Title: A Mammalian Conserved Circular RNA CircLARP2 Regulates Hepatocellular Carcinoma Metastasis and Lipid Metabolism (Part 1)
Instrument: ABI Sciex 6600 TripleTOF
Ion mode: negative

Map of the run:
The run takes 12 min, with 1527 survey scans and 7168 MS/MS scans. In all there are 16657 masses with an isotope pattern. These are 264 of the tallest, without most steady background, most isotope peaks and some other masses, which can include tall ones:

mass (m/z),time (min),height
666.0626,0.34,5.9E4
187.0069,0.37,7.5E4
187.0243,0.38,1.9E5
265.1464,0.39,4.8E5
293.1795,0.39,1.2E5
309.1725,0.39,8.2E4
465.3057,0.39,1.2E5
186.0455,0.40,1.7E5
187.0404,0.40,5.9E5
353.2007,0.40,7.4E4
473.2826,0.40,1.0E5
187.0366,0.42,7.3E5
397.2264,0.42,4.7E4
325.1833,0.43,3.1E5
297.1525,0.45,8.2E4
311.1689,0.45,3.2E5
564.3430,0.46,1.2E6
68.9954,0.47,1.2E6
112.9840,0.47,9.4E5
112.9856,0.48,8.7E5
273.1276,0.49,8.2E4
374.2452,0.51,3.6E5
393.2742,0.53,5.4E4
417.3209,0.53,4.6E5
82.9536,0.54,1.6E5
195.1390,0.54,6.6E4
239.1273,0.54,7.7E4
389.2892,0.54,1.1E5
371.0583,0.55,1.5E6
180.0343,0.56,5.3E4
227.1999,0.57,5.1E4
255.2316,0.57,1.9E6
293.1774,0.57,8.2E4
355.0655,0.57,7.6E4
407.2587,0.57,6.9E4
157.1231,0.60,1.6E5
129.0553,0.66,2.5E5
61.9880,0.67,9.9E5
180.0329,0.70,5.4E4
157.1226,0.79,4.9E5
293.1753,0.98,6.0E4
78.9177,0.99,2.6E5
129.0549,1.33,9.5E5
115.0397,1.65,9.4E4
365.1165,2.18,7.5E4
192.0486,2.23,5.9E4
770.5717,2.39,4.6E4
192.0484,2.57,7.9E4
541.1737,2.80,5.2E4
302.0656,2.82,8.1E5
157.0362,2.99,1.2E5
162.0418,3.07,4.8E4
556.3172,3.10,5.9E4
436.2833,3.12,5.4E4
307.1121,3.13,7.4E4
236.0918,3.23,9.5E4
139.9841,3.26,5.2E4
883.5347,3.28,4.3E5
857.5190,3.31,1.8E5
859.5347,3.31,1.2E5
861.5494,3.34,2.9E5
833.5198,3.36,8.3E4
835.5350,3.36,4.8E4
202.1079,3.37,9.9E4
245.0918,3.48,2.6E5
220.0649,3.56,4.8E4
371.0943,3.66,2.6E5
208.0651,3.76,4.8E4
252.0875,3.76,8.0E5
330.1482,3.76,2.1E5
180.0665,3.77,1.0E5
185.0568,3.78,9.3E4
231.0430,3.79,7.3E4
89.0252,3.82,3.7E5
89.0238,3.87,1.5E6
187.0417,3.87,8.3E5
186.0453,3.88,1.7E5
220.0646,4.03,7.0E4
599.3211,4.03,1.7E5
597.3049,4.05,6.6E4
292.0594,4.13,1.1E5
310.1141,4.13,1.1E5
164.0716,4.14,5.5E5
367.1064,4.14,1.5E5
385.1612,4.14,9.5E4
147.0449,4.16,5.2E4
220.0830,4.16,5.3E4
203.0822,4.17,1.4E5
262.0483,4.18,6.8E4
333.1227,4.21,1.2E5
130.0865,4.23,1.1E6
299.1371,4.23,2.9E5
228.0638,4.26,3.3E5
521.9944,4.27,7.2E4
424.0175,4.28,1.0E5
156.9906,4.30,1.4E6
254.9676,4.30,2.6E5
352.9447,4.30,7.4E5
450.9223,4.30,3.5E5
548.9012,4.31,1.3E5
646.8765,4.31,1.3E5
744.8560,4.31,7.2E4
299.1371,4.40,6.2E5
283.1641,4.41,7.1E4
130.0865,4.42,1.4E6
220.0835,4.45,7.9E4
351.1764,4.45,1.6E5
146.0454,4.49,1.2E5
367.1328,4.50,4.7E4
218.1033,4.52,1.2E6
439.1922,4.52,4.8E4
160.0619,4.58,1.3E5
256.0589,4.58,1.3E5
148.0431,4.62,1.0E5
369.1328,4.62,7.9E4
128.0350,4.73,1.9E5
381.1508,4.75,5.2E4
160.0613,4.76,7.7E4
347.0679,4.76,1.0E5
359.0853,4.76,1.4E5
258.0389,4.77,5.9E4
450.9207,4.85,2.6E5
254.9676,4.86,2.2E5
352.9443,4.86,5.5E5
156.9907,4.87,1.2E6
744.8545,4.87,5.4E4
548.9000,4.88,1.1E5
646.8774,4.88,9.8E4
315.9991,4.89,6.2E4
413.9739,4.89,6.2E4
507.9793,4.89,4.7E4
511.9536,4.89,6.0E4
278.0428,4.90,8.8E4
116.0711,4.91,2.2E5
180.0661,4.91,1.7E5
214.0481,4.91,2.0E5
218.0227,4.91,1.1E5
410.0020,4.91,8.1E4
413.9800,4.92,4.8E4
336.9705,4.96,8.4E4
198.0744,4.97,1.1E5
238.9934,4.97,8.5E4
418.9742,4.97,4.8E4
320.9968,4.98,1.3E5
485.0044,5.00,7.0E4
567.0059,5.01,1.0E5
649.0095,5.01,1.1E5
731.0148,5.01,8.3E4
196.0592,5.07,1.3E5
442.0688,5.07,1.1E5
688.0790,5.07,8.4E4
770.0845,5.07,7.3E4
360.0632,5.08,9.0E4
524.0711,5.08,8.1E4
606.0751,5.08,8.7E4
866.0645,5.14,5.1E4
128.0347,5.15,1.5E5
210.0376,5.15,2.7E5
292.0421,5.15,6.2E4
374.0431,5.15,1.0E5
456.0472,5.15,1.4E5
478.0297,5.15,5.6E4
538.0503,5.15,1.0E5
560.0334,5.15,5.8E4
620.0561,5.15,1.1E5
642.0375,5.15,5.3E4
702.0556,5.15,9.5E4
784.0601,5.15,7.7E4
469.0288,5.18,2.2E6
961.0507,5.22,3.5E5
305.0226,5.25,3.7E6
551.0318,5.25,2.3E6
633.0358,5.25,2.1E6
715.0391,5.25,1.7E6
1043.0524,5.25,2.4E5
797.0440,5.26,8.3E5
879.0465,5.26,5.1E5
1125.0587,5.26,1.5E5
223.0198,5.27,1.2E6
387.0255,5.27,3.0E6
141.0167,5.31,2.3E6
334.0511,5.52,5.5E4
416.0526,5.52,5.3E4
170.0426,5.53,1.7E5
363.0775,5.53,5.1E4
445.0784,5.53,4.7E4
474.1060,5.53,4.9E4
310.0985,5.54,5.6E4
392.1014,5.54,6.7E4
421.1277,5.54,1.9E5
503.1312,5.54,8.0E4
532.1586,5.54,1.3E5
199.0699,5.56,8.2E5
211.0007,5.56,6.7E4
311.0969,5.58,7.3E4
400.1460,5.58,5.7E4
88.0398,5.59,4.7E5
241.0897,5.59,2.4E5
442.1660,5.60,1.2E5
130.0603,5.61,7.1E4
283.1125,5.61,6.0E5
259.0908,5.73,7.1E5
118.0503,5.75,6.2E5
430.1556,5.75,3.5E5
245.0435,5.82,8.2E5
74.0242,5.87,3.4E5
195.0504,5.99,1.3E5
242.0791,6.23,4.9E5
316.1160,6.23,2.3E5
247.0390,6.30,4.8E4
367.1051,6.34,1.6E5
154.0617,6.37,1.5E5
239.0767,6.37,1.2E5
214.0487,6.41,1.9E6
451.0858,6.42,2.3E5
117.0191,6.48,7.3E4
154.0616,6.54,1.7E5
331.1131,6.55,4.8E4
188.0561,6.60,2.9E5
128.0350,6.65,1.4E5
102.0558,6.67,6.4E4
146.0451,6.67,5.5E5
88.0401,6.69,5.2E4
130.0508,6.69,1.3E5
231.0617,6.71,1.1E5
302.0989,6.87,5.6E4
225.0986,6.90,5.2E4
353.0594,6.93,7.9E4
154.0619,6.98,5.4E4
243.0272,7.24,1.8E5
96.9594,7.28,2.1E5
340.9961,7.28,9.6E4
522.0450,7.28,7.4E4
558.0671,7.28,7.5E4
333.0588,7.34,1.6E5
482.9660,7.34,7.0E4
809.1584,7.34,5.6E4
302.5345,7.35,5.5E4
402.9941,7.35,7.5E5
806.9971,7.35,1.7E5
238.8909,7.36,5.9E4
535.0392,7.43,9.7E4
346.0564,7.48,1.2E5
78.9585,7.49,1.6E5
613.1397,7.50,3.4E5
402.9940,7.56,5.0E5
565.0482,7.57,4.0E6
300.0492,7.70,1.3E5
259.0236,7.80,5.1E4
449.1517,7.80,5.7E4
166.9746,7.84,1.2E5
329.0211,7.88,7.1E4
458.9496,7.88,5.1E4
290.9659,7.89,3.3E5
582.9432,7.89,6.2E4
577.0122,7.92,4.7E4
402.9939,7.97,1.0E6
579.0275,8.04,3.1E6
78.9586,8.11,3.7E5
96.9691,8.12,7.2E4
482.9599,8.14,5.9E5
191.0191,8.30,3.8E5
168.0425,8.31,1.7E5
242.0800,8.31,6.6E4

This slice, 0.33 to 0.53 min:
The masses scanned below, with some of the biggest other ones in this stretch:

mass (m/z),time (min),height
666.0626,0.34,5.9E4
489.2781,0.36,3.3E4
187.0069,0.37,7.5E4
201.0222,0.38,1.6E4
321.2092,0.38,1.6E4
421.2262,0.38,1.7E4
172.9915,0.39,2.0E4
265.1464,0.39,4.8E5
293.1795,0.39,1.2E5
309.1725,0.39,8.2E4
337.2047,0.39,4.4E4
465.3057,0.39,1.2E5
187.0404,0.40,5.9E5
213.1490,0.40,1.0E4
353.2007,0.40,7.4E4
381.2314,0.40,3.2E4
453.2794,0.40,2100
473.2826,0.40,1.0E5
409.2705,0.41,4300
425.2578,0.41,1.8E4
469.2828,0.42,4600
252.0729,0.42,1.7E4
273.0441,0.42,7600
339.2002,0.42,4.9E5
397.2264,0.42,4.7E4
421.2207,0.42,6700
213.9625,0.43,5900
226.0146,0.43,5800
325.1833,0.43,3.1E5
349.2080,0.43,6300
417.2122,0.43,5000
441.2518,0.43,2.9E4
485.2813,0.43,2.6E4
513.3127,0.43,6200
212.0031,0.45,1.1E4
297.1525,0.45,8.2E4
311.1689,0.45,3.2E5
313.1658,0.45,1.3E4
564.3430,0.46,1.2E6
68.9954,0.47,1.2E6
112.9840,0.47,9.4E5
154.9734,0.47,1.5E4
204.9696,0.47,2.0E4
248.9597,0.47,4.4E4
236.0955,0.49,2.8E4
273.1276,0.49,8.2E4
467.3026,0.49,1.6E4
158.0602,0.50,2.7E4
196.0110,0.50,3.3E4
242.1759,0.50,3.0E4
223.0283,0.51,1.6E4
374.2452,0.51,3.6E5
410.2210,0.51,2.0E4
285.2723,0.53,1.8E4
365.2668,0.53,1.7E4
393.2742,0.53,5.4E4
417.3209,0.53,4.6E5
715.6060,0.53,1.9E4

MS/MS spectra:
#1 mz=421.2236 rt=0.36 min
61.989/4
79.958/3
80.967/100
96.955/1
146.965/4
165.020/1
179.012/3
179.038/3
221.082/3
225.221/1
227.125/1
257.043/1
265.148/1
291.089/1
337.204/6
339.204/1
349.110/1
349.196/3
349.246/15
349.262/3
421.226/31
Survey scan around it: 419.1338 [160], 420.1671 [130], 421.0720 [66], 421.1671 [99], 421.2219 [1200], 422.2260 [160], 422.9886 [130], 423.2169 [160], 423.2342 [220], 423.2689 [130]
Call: Tentative composition C20H37O7S-. A better scan would help confirm this. Some main peaks are unassigned, so the spectrum may be mixed.

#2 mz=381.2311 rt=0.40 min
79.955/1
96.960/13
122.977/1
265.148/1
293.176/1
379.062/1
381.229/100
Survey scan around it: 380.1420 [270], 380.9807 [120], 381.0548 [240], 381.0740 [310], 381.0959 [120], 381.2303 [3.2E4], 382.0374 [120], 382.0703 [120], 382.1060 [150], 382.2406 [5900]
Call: [M-H]- of C18H38O6S; a weak lead is 2-(2-tetradecoxyethoxy)ethyl hydrogen sulfate, CCCCCCCCCCCCCCOCCOCCOS(=O)(=O)O or something close to it. Class: Organic sulfuric acids and derivatives.
Fragment ions: 96.960: HO4S- | 381.229: precursor

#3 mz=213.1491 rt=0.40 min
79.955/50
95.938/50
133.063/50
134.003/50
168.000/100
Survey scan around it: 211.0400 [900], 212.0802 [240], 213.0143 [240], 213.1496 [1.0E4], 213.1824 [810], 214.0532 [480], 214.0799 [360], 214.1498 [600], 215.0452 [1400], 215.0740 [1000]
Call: Tentative composition C12H21O3-. This ion alone may not settle the call. Some main peaks are unassigned, so the spectrum may be mixed.

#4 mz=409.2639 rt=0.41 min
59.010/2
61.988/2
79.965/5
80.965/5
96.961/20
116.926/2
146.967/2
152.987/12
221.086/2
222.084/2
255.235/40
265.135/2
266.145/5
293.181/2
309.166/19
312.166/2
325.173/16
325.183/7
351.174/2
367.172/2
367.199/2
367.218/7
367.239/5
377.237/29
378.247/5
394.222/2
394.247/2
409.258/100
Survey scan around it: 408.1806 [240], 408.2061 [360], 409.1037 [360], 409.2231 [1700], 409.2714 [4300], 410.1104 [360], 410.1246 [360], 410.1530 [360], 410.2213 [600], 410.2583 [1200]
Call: Precursor loses CH4O to 377.237, C3H6 to 367.218. Formula: undetermined. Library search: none.

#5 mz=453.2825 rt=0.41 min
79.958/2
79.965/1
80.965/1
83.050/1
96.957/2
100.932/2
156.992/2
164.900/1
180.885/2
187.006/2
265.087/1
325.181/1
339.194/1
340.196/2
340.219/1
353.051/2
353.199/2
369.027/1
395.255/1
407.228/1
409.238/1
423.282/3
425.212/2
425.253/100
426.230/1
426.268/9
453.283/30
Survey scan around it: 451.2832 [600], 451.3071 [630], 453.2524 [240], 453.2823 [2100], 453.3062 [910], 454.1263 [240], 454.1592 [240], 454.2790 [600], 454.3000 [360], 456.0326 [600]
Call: Tentative composition C23H42NaO7-. This ion alone may not settle the call.
Fragment ions: 425.253: C21H38NaO7- | 453.283: precursor

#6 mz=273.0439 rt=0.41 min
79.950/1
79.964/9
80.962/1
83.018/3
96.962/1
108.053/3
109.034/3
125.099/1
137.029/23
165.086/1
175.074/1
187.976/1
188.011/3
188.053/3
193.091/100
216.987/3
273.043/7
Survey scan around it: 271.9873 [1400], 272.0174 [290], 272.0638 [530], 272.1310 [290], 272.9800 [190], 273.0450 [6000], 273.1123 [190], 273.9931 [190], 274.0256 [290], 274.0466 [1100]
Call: Ion formula C11H13O6S-; adduct and structure open. A better scan would help confirm this. Some main peaks are unassigned, so the spectrum may be mixed.

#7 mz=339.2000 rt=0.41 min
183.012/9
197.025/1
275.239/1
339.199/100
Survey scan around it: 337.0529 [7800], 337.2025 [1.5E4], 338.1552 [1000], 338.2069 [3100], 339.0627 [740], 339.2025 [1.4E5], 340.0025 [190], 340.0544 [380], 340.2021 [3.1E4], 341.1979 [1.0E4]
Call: C19H31O3S-; most likely C19H32O3S as [M-H]-. No structure assigned.
Structure candidates for C19H32O3S [M-H]-, most likely first: 4-tridecan-3-ylbenzenesulfonic acid, CCCCCCCCCCC(CC)c1ccc(S(=O)(=O)O)cc1 0.14 | 4-tridecylbenzenesulfonic acid, CCCCCCCCCCCCCc1ccc(S(=O)(=O)O)cc1 0.06 | 4-(5-methyldodecan-3-yl)benzenesulfonic acid, CCCCCCCC(C)CC(CC)c1ccc(S(=O)(=O)O)cc1 0.04 | not listed 0.76
Fragment ions: 183.012: C8H7O3S- | 275.239: C19H31O- | 339.199: precursor

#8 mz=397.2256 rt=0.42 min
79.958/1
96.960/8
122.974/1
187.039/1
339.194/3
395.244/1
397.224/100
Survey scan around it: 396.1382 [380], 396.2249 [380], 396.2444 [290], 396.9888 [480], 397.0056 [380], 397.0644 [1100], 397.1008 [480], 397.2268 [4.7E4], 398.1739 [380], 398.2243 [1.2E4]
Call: Tentative composition C18H37O7S-. The call may need more than this one scan.
Structure candidates for C18H38O7S [M-H]-, most likely first: 2-[2-(2-dodecoxyethoxy)ethoxy]ethyl hydrogen sulfate, CCCCCCCCCCCCOCCOCCOCCOS(=O)(=O)O 0.37 | not listed 0.63
Fragment ions: 96.960: HO4S- | 397.224: precursor

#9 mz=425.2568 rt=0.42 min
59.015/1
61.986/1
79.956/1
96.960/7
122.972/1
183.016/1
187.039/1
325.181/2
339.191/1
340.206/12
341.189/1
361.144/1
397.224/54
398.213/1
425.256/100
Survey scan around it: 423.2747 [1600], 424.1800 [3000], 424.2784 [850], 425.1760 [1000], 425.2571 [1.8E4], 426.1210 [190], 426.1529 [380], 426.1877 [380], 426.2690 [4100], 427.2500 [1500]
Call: C20H41O7S-; most likely C20H42O7S as [M-H]-. No structure assigned. Class: Organic sulfuric acids and derivatives. A better scan would help confirm this.
Structure candidates for C20H42O7S [M-H]-, most likely first: 2-[2-(2-tetradecoxyethoxy)ethoxy]ethyl hydrogen sulfate, CCCCCCCCCCCCCCOCCOCCOCCOS(=O)(=O)O 0.28 | not listed 0.72
Fragment ions: 96.960: HO4S- | 397.224: C18H37O7S- | 425.256: precursor

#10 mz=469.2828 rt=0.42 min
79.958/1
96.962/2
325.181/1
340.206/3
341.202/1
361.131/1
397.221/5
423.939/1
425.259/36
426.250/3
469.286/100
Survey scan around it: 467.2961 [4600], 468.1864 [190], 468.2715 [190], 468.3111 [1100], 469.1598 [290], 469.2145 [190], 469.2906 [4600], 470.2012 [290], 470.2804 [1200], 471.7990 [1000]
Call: Candidate ion formulas, none certain: C26H37N4O4- 0.09. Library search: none.

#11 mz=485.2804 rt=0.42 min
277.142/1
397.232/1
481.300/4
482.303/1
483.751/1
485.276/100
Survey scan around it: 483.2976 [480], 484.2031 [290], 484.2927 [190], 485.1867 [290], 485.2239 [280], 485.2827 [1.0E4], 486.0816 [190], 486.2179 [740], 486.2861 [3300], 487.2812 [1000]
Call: Appears at about the same time as scan 9, and together they fit one molecule, C20H42O7S, as [M-H]- there and [M+CH3COO]- here. So this ion is probably C22H45O9S-.

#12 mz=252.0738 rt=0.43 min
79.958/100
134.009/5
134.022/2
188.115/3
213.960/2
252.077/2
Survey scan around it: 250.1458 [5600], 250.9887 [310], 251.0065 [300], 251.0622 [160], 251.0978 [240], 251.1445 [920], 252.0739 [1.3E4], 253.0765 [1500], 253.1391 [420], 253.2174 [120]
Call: C9H18NO3S2-; most likely C9H19NO3S2 as [M-H]-. No structure assigned. A better scan would help confirm this.
Fragment ions: 134.009: C4H8NS2-

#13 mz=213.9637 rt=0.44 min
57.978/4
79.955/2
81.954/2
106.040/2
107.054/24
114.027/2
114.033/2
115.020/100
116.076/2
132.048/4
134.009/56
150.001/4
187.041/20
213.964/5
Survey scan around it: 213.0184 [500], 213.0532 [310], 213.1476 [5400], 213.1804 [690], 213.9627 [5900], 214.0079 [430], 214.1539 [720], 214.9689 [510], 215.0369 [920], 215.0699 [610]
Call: Ion formula C7H4NO3S2-; adduct and structure open. A better scan would help confirm this. Some main peaks are unassigned, so the spectrum may be mixed.

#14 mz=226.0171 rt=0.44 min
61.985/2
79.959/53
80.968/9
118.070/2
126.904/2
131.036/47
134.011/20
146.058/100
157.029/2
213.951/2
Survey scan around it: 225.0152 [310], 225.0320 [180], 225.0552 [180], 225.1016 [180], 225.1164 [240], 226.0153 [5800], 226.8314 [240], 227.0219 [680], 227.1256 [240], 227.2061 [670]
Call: Likely calcium adduct ion: CaC11H8NO2-.

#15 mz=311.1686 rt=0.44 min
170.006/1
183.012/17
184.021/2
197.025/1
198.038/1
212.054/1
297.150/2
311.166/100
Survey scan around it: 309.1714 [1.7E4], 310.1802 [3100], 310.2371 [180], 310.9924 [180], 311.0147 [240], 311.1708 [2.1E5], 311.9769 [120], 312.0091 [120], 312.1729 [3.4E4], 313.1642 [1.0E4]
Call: C17H27O3S-; most likely C17H28O3S as [M-H]-. No structure assigned. Class: Benzene and substituted derivatives.
Structure candidates for C17H28O3S [M-H]-, most likely first: 4-undecan-3-ylbenzenesulfonic acid, CCCCCCCCC(CC)c1ccc(S(=O)(=O)O)cc1 0.13 | 4-undecan-6-ylbenzenesulfonic acid, CCCCCC(CCCCC)c1ccc(S(=O)(=O)O)cc1 0.11 | C11-LAS, CCCCCCC(CCCC)c1ccc(S(=O)(=O)O)cc1 0.07 | 4-undecan-2-ylbenzenesulfonic acid, CCCCCCCCCC(C)c1ccc(S(=O)(=O)O)cc1 0.07 | not listed 0.62
Fragment ions: 183.012: C8H7O3S- | 311.166: precursor

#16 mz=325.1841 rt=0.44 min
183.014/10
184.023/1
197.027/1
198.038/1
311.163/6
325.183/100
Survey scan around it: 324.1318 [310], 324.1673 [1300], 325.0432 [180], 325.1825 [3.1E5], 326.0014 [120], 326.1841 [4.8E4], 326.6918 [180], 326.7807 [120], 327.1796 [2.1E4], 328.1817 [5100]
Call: Ion formula C18H29O3S-; adduct and structure open. A better scan would help confirm this.

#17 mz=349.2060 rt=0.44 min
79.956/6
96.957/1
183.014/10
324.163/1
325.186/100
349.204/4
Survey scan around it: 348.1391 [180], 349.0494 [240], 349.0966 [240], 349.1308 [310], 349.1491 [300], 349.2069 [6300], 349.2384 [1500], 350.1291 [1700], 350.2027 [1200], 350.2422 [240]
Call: Tentative composition C17H33O5S-. This ion alone may not settle the call. Some main peaks are unassigned, so the spectrum may be mixed.

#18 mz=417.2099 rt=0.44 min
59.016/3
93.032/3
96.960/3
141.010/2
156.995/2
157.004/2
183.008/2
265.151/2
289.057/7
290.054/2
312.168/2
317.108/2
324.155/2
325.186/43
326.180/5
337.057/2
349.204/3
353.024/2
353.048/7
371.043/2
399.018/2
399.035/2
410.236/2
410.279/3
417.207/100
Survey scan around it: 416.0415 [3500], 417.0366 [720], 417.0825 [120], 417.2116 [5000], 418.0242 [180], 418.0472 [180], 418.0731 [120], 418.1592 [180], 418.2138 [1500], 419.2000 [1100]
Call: Ion formula C18H38ClO6S-; adduct and structure open. This ion alone may not settle the call.

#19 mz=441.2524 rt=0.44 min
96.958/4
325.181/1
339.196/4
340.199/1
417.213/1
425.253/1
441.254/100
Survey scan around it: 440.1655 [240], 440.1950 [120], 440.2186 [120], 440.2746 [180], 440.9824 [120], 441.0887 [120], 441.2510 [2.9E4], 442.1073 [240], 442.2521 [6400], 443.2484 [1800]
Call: Ion formula C20H41O8S-; adduct and structure open. This ion alone may not settle the call.

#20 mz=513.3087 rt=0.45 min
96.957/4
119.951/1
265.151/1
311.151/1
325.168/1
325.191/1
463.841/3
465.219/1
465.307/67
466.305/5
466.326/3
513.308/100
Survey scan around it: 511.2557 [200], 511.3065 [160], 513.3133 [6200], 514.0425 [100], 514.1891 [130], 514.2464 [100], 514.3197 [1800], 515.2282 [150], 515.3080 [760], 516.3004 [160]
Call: Precursor loses CH4S to 465.307. Candidate ion formulas, none certain: C28H41N4O5- 0.08. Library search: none.

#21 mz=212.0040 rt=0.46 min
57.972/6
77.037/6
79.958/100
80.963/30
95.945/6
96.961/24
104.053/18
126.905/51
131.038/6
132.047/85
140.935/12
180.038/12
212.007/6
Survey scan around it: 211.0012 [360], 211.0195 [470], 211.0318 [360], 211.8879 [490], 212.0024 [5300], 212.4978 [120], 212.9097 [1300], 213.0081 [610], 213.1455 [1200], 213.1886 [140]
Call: Ion formula C8H6NO4S-; adduct and structure open. A better scan would help confirm this.

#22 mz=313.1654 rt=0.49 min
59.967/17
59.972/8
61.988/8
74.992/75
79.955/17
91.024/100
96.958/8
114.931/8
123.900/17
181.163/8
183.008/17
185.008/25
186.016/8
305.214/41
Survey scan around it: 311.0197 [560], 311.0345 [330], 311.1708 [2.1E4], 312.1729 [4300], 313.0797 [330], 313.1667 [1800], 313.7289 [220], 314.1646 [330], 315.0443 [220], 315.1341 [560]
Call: Tentative composition C17H27O3S-. What was isolated is the M+2 isotope of that ion.

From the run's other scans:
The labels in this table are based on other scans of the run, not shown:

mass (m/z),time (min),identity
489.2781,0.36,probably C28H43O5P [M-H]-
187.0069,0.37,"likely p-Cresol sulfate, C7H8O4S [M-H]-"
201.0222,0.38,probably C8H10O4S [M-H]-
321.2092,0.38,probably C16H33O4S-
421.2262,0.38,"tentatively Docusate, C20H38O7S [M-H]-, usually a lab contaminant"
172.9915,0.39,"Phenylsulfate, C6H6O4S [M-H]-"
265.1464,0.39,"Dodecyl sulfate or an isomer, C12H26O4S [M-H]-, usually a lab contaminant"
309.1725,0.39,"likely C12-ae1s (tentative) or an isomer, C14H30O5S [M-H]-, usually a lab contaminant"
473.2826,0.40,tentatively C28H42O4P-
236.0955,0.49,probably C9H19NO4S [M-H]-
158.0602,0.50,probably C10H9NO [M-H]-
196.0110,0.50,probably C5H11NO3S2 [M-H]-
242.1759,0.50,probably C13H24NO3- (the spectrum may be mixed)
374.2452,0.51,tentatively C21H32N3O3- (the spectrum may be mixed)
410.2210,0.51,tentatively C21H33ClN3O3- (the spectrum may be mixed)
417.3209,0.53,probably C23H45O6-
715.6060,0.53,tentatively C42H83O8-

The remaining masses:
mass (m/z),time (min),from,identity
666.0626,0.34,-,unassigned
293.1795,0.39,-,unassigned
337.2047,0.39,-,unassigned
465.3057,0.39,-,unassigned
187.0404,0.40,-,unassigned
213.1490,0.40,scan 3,tentatively C12H21O3- (the spectrum may be mixed)
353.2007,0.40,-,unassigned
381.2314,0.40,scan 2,"tentatively 2-(2-tetradecoxyethoxy)ethyl hydrogen sulfate or an isomer, C18H38O6S [M-H]-, usually a lab contaminant"
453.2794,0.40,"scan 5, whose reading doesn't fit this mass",unassigned
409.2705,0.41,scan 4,unassigned
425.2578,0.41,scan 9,probably C20H42O7S [M-H]-
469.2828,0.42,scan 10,unassigned
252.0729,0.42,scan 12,probably C9H19NO3S2 [M-H]-
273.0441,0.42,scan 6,probably C11H13O6S- (the spectrum may be mixed)
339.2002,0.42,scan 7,probably C19H32O3S [M-H]-
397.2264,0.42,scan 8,tentatively C18H37O7S-
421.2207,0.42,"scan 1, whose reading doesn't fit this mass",unassigned
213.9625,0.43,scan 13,probably C7H4NO3S2- (the spectrum may be mixed)
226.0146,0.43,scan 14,probably a calcium adduct ion
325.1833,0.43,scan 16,probably C18H29O3S-
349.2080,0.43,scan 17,tentatively C17H33O5S- (the spectrum may be mixed)
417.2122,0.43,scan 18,probably C18H38ClO6S-
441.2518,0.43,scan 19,probably C20H41O8S-
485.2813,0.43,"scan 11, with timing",probably [M+CH3COO]- of the molecule that gives 425.2578 (C20H42O7S)
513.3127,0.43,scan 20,unassigned
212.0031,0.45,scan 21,probably C8H6NO4S-
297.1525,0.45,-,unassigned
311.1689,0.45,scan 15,probably C17H28O3S [M-H]-
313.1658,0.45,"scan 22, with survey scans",probably an isotope peak of 311.1689
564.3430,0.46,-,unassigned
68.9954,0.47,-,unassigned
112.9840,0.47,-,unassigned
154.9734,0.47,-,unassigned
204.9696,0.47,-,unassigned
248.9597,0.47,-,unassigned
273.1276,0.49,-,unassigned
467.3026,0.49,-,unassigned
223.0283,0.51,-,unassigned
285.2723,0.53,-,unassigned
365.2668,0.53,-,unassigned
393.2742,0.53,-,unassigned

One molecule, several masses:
- At 0.41 min, 2 masses probably come from one molecule, C20H42O7S: 425.2578 [M-H]- and 485.2813 [M+CH3COO]-.